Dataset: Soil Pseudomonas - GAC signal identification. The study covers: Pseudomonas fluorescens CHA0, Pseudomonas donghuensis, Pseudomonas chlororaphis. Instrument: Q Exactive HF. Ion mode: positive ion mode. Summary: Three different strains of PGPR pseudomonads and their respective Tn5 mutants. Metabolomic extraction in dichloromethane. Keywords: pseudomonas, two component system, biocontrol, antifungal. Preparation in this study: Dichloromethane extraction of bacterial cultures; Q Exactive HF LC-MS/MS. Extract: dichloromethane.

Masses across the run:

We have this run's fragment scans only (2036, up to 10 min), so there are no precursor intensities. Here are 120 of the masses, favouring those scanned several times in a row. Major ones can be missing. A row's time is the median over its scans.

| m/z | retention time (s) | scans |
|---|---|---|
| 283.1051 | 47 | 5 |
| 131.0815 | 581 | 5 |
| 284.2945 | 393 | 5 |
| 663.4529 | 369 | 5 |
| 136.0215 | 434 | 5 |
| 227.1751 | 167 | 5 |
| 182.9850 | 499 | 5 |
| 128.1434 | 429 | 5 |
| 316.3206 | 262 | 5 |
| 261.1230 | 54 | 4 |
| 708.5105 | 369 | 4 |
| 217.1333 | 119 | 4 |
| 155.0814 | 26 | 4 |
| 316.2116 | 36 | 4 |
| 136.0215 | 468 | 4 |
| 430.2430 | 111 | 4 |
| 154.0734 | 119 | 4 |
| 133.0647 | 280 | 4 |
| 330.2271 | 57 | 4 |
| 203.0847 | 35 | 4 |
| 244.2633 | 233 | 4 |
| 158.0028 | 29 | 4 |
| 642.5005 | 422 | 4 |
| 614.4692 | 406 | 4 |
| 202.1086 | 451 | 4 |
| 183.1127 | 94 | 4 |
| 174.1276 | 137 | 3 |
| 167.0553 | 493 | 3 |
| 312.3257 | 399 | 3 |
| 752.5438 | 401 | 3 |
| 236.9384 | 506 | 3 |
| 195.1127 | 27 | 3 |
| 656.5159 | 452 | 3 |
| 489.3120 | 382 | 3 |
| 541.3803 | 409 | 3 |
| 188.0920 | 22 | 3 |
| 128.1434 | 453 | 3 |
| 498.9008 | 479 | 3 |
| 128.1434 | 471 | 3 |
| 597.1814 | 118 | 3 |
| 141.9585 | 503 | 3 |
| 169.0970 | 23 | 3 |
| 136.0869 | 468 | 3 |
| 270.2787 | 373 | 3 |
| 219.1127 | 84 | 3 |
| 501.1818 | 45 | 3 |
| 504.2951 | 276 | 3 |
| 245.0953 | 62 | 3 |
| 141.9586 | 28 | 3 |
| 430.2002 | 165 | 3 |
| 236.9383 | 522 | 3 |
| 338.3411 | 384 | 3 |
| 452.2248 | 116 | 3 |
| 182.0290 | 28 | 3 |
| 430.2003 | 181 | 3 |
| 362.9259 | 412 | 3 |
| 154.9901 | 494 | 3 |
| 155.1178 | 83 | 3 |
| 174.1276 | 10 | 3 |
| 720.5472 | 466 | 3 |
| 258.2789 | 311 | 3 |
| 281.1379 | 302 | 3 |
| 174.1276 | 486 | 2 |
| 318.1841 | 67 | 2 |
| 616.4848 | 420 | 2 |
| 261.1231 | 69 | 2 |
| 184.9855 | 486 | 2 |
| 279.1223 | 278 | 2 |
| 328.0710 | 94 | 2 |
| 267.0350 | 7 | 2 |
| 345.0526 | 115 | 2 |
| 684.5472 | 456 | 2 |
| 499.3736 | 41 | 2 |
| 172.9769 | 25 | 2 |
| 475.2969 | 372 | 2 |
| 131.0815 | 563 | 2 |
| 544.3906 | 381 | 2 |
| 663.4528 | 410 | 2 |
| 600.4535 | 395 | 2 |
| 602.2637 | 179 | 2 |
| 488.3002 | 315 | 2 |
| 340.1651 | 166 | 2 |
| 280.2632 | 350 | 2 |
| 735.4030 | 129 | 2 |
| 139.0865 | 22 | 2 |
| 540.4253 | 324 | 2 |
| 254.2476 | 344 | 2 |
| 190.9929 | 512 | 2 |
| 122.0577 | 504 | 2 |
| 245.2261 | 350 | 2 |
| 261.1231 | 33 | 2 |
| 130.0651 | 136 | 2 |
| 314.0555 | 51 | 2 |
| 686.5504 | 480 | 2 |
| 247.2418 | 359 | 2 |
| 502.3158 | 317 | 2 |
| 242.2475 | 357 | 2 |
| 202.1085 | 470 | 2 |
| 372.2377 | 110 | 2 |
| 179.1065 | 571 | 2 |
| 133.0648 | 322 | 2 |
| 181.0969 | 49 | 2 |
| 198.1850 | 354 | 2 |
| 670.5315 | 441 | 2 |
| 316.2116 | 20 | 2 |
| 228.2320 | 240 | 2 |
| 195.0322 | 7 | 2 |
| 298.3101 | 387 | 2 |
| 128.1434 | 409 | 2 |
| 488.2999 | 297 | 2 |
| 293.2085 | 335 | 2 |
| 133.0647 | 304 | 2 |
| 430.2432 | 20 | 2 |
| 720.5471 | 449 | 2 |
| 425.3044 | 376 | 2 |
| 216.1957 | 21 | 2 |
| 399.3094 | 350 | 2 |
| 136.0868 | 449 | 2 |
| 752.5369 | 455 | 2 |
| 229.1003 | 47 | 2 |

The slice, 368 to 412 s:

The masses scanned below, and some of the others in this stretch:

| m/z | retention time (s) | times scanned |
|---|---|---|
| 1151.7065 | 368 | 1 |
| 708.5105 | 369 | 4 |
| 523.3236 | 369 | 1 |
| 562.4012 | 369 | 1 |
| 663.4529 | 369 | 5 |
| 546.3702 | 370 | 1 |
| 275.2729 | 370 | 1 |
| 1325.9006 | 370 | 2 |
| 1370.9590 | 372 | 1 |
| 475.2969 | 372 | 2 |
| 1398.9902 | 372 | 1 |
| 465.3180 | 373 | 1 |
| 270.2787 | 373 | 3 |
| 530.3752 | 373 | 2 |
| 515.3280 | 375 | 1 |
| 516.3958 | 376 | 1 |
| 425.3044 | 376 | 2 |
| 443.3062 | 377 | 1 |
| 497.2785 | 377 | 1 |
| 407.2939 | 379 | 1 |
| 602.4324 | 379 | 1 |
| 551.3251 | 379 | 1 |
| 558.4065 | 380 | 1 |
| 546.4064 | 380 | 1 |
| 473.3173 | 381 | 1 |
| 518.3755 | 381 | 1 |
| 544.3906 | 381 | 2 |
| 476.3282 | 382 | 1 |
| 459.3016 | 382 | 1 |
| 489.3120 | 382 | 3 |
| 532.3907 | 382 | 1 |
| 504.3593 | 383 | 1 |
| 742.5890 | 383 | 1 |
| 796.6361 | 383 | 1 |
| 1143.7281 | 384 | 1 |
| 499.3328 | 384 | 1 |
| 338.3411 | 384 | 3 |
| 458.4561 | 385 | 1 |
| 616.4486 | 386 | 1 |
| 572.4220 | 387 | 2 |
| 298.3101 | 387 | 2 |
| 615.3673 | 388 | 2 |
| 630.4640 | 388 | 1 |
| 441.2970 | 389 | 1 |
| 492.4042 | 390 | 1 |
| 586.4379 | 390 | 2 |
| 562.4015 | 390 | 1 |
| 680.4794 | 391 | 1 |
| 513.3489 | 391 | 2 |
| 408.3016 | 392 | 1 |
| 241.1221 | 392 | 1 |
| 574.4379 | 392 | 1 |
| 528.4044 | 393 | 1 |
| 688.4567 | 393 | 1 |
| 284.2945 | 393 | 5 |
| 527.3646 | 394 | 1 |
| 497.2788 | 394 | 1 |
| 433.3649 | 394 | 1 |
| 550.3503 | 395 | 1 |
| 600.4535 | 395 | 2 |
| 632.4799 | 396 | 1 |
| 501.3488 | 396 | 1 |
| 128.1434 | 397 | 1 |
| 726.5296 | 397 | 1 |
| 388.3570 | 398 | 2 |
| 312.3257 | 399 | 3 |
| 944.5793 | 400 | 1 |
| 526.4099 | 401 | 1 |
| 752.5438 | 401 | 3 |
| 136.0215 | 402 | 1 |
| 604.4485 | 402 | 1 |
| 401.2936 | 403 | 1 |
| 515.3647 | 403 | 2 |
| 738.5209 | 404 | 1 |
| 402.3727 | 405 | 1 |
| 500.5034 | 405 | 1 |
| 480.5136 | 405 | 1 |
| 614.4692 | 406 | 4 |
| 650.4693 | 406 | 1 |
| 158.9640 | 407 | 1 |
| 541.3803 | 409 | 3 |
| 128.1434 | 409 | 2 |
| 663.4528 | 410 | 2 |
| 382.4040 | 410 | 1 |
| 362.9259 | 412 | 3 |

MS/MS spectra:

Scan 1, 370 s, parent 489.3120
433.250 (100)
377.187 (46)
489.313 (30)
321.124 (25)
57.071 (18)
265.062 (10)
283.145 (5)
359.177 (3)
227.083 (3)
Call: Ion C29H46O4P+, likely [M+H]+ of C29H45O4P; structure open. Estimated probability 0.89.
Possible structures for C29H45O4P [M+H]+ (probability): bis(2,4-ditert-butylphenyl) methyl phosphate, COP(=O)(Oc1ccc(C(C)(C)C)cc1C(C)(C)C)Oc1ccc(C(C)(C)C)cc1C(C)(C)C, p=25% | COP(O)Oc1c(-c2cc(C(C)(C)C)cc(C(C)(C)C)c2O)cc(C(C)(C)C)cc1C(C)(C)C, p=4% | none of these, p=71%
Assigned peaks: 57.071 C4H9+ | 265.062 C13H14O4P+ | 433.250 C25H38O4P+ | 489.313 precursor

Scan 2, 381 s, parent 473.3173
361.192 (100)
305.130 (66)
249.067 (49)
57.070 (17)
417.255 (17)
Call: Ion C29H46O3P+, likely [M+H]+ of C29H45O3P; structure open. Estimated probability 0.91.
Possible structures for C29H45O3P [M+H]+ (probability): CC(C)(C)c1ccc(OP(C)(=O)Oc2ccc(C(C)(C)C)cc2C(C)(C)C)c(C(C)(C)C)c1, p=25% | bis(2,4-ditert-butylphenyl) methyl phosphite, COP(Oc1ccc(C(C)(C)C)cc1C(C)(C)C)Oc1ccc(C(C)(C)C)cc1C(C)(C)C, p=14% | Cc1cc(C(C)(C)C)c(OP(O)Oc2ccc(C(C)(C)C)cc2C(C)(C)C)c(C(C)(C)C)c1, p=11% | none of these, p=50%
Assigned peaks: 57.070 C4H9+ | 249.067 C13H14O3P+ | 305.130 C17H22O3P+

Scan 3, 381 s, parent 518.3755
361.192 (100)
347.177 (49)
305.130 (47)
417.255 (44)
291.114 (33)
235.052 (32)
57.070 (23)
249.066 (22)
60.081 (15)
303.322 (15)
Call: Ion formula probably C31H53NO3P+. This ion alone may not settle the call. Estimated probability 0.59.
Assigned peaks: 57.070 C4H9+ | 235.052 C12H12O3P+ | 305.130 C17H22O3P+ | 347.177 C20H28O3P+ | 361.192 C21H30O3P+ | 417.255 C25H38O3P+

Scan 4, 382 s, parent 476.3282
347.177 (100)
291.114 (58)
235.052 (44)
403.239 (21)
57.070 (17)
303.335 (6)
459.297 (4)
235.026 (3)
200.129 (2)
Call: Tentatively bis(2,4-ditert-butylphenyl) hydrogen phosphite, CC(C)(C)c1ccc(OP(O)Oc2ccc(C(C)(C)C)cc2C(C)(C)C)c(C(C)(C)C)c1 (C28H43O3P, [M+NH4]+). Estimated probability 0.57.
Possible structures for C28H43O3P [M+NH4]+ (probability): bis(2,4-ditert-butylphenyl) hydrogen phosphite, CC(C)(C)c1ccc(OP(O)Oc2ccc(C(C)(C)C)cc2C(C)(C)C)c(C(C)(C)C)c1, p=57% | none of these, p=43%
Assigned peaks: 57.070 C4H9+ | 235.052 C12H12O3P+ | 291.114 C16H20O3P+ | 347.177 C20H28O3P+ | 403.239 C24H36O3P+

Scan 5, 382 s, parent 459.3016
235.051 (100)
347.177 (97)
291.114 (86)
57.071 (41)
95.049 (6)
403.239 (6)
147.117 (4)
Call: Comes out with scan 4, and the two masses fit one molecule, C28H43O3P, as [M+NH4]+ there and [M+H]+ here. So this ion is probably C28H44O3P+.
Possible structures for C28H43O3P [M+H]+ (probability): bis(2,4-ditert-butylphenyl) hydrogen phosphite, CC(C)(C)c1ccc(OP(O)Oc2ccc(C(C)(C)C)cc2C(C)(C)C)c(C(C)(C)C)c1, p=49% | bis(3,5-ditert-butylphenyl) hydrogen phosphite, CC(C)(C)c1cc(OP(O)Oc2cc(C(C)(C)C)cc(C(C)(C)C)c2)cc(C(C)(C)C)c1, p=3% | bis(3,4-ditert-butylphenyl) hydrogen phosphite, CC(C)(C)c1ccc(OP(O)Oc2ccc(C(C)(C)C)c(C(C)(C)C)c2)cc1C(C)(C)C, p=3% | none of these, p=45%
Assigned peaks: 57.071 C4H9+ | 235.051 C12H12O3P+ | 291.114 C16H20O3P+

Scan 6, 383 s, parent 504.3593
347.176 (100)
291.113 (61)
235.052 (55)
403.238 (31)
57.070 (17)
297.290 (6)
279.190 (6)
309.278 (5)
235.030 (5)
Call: Composition C30H51NO3P+; not identified further. This ion alone may not settle the call.

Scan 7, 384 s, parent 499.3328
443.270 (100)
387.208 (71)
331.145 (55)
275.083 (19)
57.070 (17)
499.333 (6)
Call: Ion formula probably C31H48O3P+.

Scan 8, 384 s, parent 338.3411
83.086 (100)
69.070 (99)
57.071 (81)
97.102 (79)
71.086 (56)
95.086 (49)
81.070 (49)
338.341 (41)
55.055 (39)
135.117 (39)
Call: Ion C22H44NO+, likely [M+H]+ of C22H43NO; structure open. Estimated probability 0.93.
Assigned peaks: 55.055 C4H7+ | 57.071 C4H9+ | 69.070 C5H9+ | 71.086 C5H11+ | 81.070 C6H9+ | 83.086 C6H11+ | 95.086 C7H11+ | 97.102 C7H13+ | 135.117 C10H15+ | 338.341 precursor

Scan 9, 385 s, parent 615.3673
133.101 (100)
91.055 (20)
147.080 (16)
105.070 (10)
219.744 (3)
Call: Formula candidates: C39H51O6+, score 0.79. If right, neutral C39H50O6, [M+H]+. Assuming C39H51O6+: peaks explained: 147.080 C10H11O+, 133.101 C10H13+, 105.070 C8H9+, 91.055 C7H7+. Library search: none.

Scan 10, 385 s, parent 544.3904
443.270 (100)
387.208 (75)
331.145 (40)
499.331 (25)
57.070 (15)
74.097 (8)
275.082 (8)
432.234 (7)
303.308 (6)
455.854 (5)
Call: Small ions: 74.097 C4H12N+, 57.070 C4H9+. No formula scored well. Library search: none.

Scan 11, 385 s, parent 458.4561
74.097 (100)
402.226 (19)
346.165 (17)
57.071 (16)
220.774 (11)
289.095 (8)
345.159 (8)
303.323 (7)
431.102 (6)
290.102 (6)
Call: Ion formula probably C28H60NO3+. This scan alone may not settle the call. Estimated probability 0.89.
Assigned peaks: 57.071 C4H9+

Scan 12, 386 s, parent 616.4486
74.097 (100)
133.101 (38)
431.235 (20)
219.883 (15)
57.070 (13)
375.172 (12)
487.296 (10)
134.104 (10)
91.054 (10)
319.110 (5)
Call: Small ions: 133.101 C10H13+, 91.054 C7H7+, 74.097 C4H12N+, 57.070 C4H9+. Formula candidates: C37H63NO4P+, score 0.34. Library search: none.

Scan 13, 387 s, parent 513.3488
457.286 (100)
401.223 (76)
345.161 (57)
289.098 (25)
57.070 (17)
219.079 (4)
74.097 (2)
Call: Ion formula probably C32H50O3P+.

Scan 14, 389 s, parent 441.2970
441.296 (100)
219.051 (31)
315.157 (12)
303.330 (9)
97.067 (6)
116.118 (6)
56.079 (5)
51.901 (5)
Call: Composition C26H42NaO4+; not identified further. This scan alone may not settle the call.

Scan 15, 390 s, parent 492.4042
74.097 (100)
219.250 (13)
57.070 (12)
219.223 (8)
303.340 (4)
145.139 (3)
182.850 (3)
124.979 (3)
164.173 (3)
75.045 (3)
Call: Formula candidates: C30H54NO4+, score 0.75. If right, neutral C30H53NO4, [M+H]+. Assuming C30H54NO4+: assigned ions: 74.097 C4H12N+, 57.070 C4H9+. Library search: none.

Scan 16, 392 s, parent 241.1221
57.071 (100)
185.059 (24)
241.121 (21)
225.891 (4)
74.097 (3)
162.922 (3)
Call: Ion C16H17O2+, likely [M+H]+ of C16H16O2; structure open. Estimated probability 0.77.
Possible structures for C16H16O2 [M+H]+ (probability): 2-(2-methylpropyl)dibenzo-p-dioxin, CC(C)Cc1ccc2c(c1)Oc1ccccc1O2, p=6% | 3-tert-butyldibenzofuran-2-ol, CC(C)(C)c1cc2oc3ccccc3c2cc1O, p=4% | none of these, p=90%
Assigned peaks: 57.071 C4H9+ | 185.059 C12H9O2+ | 241.121 precursor

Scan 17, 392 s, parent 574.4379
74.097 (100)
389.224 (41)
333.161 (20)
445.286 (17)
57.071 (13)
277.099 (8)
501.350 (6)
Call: Small ions: 74.097 C4H12N+. Formula candidates: C35H61NO3P+, score 0.20. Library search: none.

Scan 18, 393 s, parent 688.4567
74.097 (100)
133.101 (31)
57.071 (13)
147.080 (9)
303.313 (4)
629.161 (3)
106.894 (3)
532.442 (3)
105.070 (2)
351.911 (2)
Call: Small ions: 133.101 C10H13+, 74.097 C4H12N+. No formula scored well. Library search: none.

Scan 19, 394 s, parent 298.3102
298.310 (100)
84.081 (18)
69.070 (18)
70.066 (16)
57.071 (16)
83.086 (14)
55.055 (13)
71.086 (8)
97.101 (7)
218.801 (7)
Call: Ion C19H40NO+, likely [M+H]+ of C19H39NO; structure open. Estimated probability 0.90.
Assigned peaks: 55.055 C4H7+ | 57.071 C4H9+ | 69.070 C5H9+ | 70.066 C4H8N+ | 71.086 C5H11+ | 83.086 C6H11+ | 84.081 C5H10N+ | 97.101 C7H13+ | 298.310 precursor

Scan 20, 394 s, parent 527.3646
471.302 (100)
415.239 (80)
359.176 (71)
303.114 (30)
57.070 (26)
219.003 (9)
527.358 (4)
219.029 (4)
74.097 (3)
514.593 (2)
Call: Ion formula probably C33H52O3P+.

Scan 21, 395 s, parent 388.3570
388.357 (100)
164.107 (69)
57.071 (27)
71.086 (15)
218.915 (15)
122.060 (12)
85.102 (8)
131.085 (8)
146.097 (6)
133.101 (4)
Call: Ion C26H46NO+, likely [M+H]+ of C26H45NO; structure open. Estimated probability 0.72.
Assigned peaks: 57.071 C4H9+ | 71.086 C5H11+ | 85.102 C6H13+ | 122.060 C7H8NO+ | 131.085 C10H11+ | 133.101 C10H13+ | 146.097 C10H12N+ | 164.107 C10H14NO+ | 388.357 precursor

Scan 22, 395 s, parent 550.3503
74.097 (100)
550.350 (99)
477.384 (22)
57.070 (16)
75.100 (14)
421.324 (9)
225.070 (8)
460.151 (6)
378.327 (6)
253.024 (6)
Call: Small ions: 74.097 C4H12N+. Formula candidates: C27H53NO8P+, score 0.27. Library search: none.

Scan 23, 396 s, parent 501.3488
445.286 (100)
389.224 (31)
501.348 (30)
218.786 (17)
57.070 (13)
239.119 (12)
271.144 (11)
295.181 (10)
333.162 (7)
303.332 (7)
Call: Ion C31H50O3P+, likely [M+H]+ of C31H49O3P; structure open. Estimated probability 0.86.
Assigned peaks: 57.070 C4H9+ | 333.162 C19H26O3P+ | 389.224 C23H34O3P+ | 445.286 C27H42O3P+ | 501.348 precursor

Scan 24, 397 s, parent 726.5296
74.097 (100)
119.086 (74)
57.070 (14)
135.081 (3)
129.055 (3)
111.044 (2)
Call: Formula candidates: C44H72NO7+, score 0.79. If right, neutral C44H71NO7, [M+H]+. Assuming C44H72NO7+: assigned product ions: 119.086 C9H11+, 74.097 C4H12N+, 57.070 C4H9+. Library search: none.

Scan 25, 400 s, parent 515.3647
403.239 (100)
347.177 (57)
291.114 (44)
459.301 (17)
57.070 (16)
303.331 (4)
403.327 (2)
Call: Ion C32H52O3P+, likely [M+H]+ of C32H51O3P; structure open. Estimated probability 0.89.
Possible structures for C32H51O3P [M+H]+ (probability): Irgafos 38, CCOP(Oc1c(C)cc(C(C)(C)C)cc1C(C)(C)C)Oc1c(C)cc(C(C)(C)C)cc1C(C)(C)C, p=21% | CCCCOP(Oc1ccc(C(C)(C)C)cc1C(C)(C)C)Oc1ccc(C(C)(C)C)cc1C(C)(C)C (in silico), p=7% | tert-butyl bis(2,4-ditert-butylphenyl) phosphite, CC(C)(C)OP(Oc1ccc(C(C)(C)C)cc1C(C)(C)C)Oc1ccc(C(C)(C)C)cc1C(C)(C)C, p=7% | none of these, p=65%
Assigned peaks: 57.070 C4H9+ | 291.114 C16H20O3P+ | 347.177 C20H28O3P+ | 403.239 C24H36O3P+

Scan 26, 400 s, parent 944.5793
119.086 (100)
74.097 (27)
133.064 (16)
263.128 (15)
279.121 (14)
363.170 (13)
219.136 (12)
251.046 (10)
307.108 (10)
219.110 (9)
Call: Small ions: 119.086 C9H11+, 74.097 C4H12N+. No formula scored well. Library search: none.

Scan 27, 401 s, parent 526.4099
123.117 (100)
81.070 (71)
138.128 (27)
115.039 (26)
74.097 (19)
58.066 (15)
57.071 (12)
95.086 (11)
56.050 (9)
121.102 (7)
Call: Ion formula probably C30H56NO6+. Estimated probability 0.50.
Assigned peaks: 56.050 C3H6N+ | 57.071 C4H9+ | 58.066 C3H8N+ | 74.097 C4H12N+ | 81.070 C6H9+ | 95.086 C7H11+ | 115.039 C5H7O3+ | 121.102 C9H13+ | 123.117 C9H15+ | 138.128 C9H16N+

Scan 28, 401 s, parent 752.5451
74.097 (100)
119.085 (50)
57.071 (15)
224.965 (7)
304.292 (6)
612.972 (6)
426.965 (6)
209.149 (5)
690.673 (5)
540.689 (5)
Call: Small ions: 119.085 C9H11+, 74.097 C4H12N+. Formula candidates: C46H74NO7+, score 0.30. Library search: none.

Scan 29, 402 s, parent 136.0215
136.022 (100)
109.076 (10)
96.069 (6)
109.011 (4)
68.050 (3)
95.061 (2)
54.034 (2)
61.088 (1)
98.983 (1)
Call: Ion formula probably C7H6NS+.

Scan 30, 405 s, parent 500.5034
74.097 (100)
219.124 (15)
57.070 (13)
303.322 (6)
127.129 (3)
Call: Ion formula probably C31H66NO3+. Estimated probability 0.90.
Assigned peaks: 57.070 C4H9+

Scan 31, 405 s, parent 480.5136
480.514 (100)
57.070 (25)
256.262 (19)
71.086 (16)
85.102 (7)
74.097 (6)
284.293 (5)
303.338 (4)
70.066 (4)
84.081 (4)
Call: Ion C32H66NO+, likely [M+H]+ of C32H65NO; structure open. Estimated probability 0.84.
Assigned peaks: 57.070 C4H9+ | 70.066 C4H8N+ | 71.086 C5H11+ | 74.097 C4H12N+ | 84.081 C5H10N+ | 85.102 C6H13+ | 480.514 precursor

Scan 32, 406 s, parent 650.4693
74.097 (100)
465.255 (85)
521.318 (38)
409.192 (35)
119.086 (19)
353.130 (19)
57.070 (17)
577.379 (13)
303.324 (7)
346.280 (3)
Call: Small ions: 119.086 C9H11+, 74.097 C4H12N+. No formula scored well. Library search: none.

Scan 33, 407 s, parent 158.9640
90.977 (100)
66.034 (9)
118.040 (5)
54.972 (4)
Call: Reads as salt cluster ion. Estimated probability 0.65.

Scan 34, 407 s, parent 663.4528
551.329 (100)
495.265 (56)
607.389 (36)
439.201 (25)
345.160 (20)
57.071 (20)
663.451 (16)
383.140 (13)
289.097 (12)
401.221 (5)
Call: Tris(2,4-di-tert-butylphenyl)phosphate, CC(C)(C)c1ccc(OP(=O)(Oc2ccc(C(C)(C)C)cc2C(C)(C)C)Oc2ccc(C(C)(C)C)cc2C(C)(C)C)c(C(C)(C)C)c1; C42H63O4P, [M+H]+. No standard was run.

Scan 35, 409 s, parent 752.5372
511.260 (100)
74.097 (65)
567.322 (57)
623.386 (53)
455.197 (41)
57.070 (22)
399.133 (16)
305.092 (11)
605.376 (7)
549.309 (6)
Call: Small ions: 74.097 C4H12N+, 57.070 C4H9+. No formula scored well. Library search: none.

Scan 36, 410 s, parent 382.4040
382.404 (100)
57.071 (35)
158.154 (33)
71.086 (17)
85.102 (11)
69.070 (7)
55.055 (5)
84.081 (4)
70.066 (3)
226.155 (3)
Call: Ion C25H52NO+, likely [M+H]+ of C25H51NO; structure open. Estimated probability 0.89.
Assigned peaks: 55.055 C4H7+ | 57.071 C4H9+ | 69.070 C5H9+ | 70.066 C4H8N+ | 71.086 C5H11+ | 84.081 C5H10N+ | 85.102 C6H13+ | 158.154 C9H20NO+ | 382.404 precursor

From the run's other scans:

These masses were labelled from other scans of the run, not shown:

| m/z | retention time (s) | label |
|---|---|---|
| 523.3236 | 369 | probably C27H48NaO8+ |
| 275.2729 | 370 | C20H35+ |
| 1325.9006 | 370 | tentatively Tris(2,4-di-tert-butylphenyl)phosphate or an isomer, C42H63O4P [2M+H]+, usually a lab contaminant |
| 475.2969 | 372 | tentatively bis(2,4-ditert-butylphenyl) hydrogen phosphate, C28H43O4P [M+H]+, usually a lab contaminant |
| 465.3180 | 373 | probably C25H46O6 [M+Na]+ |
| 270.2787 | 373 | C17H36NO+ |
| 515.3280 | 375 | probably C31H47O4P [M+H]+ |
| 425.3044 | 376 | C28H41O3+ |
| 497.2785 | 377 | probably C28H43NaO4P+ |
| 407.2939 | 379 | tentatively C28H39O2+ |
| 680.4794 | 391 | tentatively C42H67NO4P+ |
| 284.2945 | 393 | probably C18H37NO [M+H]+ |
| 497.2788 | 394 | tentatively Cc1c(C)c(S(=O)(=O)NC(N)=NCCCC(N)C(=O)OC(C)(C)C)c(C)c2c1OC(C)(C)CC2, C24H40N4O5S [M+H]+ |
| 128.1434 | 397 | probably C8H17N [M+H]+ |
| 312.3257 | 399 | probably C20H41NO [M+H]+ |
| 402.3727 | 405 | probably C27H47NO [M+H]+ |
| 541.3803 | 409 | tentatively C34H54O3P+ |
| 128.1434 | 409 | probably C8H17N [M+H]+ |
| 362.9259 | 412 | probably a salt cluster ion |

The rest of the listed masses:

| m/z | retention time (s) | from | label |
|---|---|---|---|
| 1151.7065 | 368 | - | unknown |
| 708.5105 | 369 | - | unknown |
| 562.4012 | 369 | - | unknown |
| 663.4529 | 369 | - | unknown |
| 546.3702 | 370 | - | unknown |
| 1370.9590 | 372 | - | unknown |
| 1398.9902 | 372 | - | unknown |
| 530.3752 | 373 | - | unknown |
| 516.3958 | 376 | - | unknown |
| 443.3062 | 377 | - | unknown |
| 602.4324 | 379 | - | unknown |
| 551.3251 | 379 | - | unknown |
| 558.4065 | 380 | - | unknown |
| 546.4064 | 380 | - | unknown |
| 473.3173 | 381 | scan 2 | probably C29H45O3P [M+H]+ |
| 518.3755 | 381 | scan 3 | tentatively C31H53NO3P+ |
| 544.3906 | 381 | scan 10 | unknown |
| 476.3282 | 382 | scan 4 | tentatively bis(2,4-ditert-butylphenyl) hydrogen phosphite, C28H43O3P [M+NH4]+, usually a lab contaminant |
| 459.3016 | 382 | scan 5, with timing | probably [M+H]+ of the molecule that gives 476.3282 (C28H43O3P), usually a lab contaminant |
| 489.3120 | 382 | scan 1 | probably C29H45O4P [M+H]+ |
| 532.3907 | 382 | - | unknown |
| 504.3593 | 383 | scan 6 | probably C30H51NO3P+ |
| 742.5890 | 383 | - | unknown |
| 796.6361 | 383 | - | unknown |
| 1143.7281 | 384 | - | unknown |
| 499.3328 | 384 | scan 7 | tentatively C31H48O3P+ |
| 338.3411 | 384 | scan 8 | probably C22H43NO [M+H]+ |
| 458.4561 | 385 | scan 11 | tentatively C28H60NO3+ |
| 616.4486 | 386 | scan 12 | unknown |
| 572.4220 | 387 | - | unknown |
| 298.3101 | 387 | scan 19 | probably C19H39NO [M+H]+ |
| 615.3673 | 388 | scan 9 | unknown |
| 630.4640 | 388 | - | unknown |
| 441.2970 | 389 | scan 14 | probably C26H42NaO4+ |
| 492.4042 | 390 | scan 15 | unknown |
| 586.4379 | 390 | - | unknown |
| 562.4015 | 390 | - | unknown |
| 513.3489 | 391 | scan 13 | tentatively C32H50O3P+ |
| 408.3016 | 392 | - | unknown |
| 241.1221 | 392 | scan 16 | probably C16H16O2 [M+H]+ |
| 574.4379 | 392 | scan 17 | unknown |
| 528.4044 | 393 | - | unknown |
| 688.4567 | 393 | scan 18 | unknown |
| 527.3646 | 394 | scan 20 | tentatively C33H52O3P+ |
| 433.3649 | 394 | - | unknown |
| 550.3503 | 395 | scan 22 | unknown |
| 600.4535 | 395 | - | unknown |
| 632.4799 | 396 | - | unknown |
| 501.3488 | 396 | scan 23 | probably C31H49O3P [M+H]+ |
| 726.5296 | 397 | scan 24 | unknown |
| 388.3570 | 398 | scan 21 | probably C26H45NO [M+H]+ |
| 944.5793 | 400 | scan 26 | unknown |
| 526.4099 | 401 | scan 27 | tentatively C30H56NO6+ |
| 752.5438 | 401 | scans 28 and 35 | unknown |
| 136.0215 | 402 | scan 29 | tentatively C7H6NS+ |
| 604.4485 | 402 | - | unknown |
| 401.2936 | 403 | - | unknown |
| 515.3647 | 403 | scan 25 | probably C32H51O3P [M+H]+ |
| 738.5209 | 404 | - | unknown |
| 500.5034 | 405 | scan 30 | tentatively C31H66NO3+ |
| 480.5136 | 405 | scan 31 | probably C32H65NO [M+H]+ |
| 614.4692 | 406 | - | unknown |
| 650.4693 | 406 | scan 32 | unknown |
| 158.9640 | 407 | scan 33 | probably a salt cluster ion |
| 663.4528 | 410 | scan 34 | likely Tris(2,4-di-tert-butylphenyl)phosphate, C42H63O4P [M+H]+, usually a lab contaminant |
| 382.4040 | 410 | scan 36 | probably C25H51NO [M+H]+ |

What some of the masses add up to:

- At 382 s, 2 masses probably come from one molecule, tentatively bis(2,4-ditert-butylphenyl) hydrogen phosphite (C28H43O3P), usually a lab contaminant: 476.3282 [M+NH4]+ and 459.3016 [M+H]+.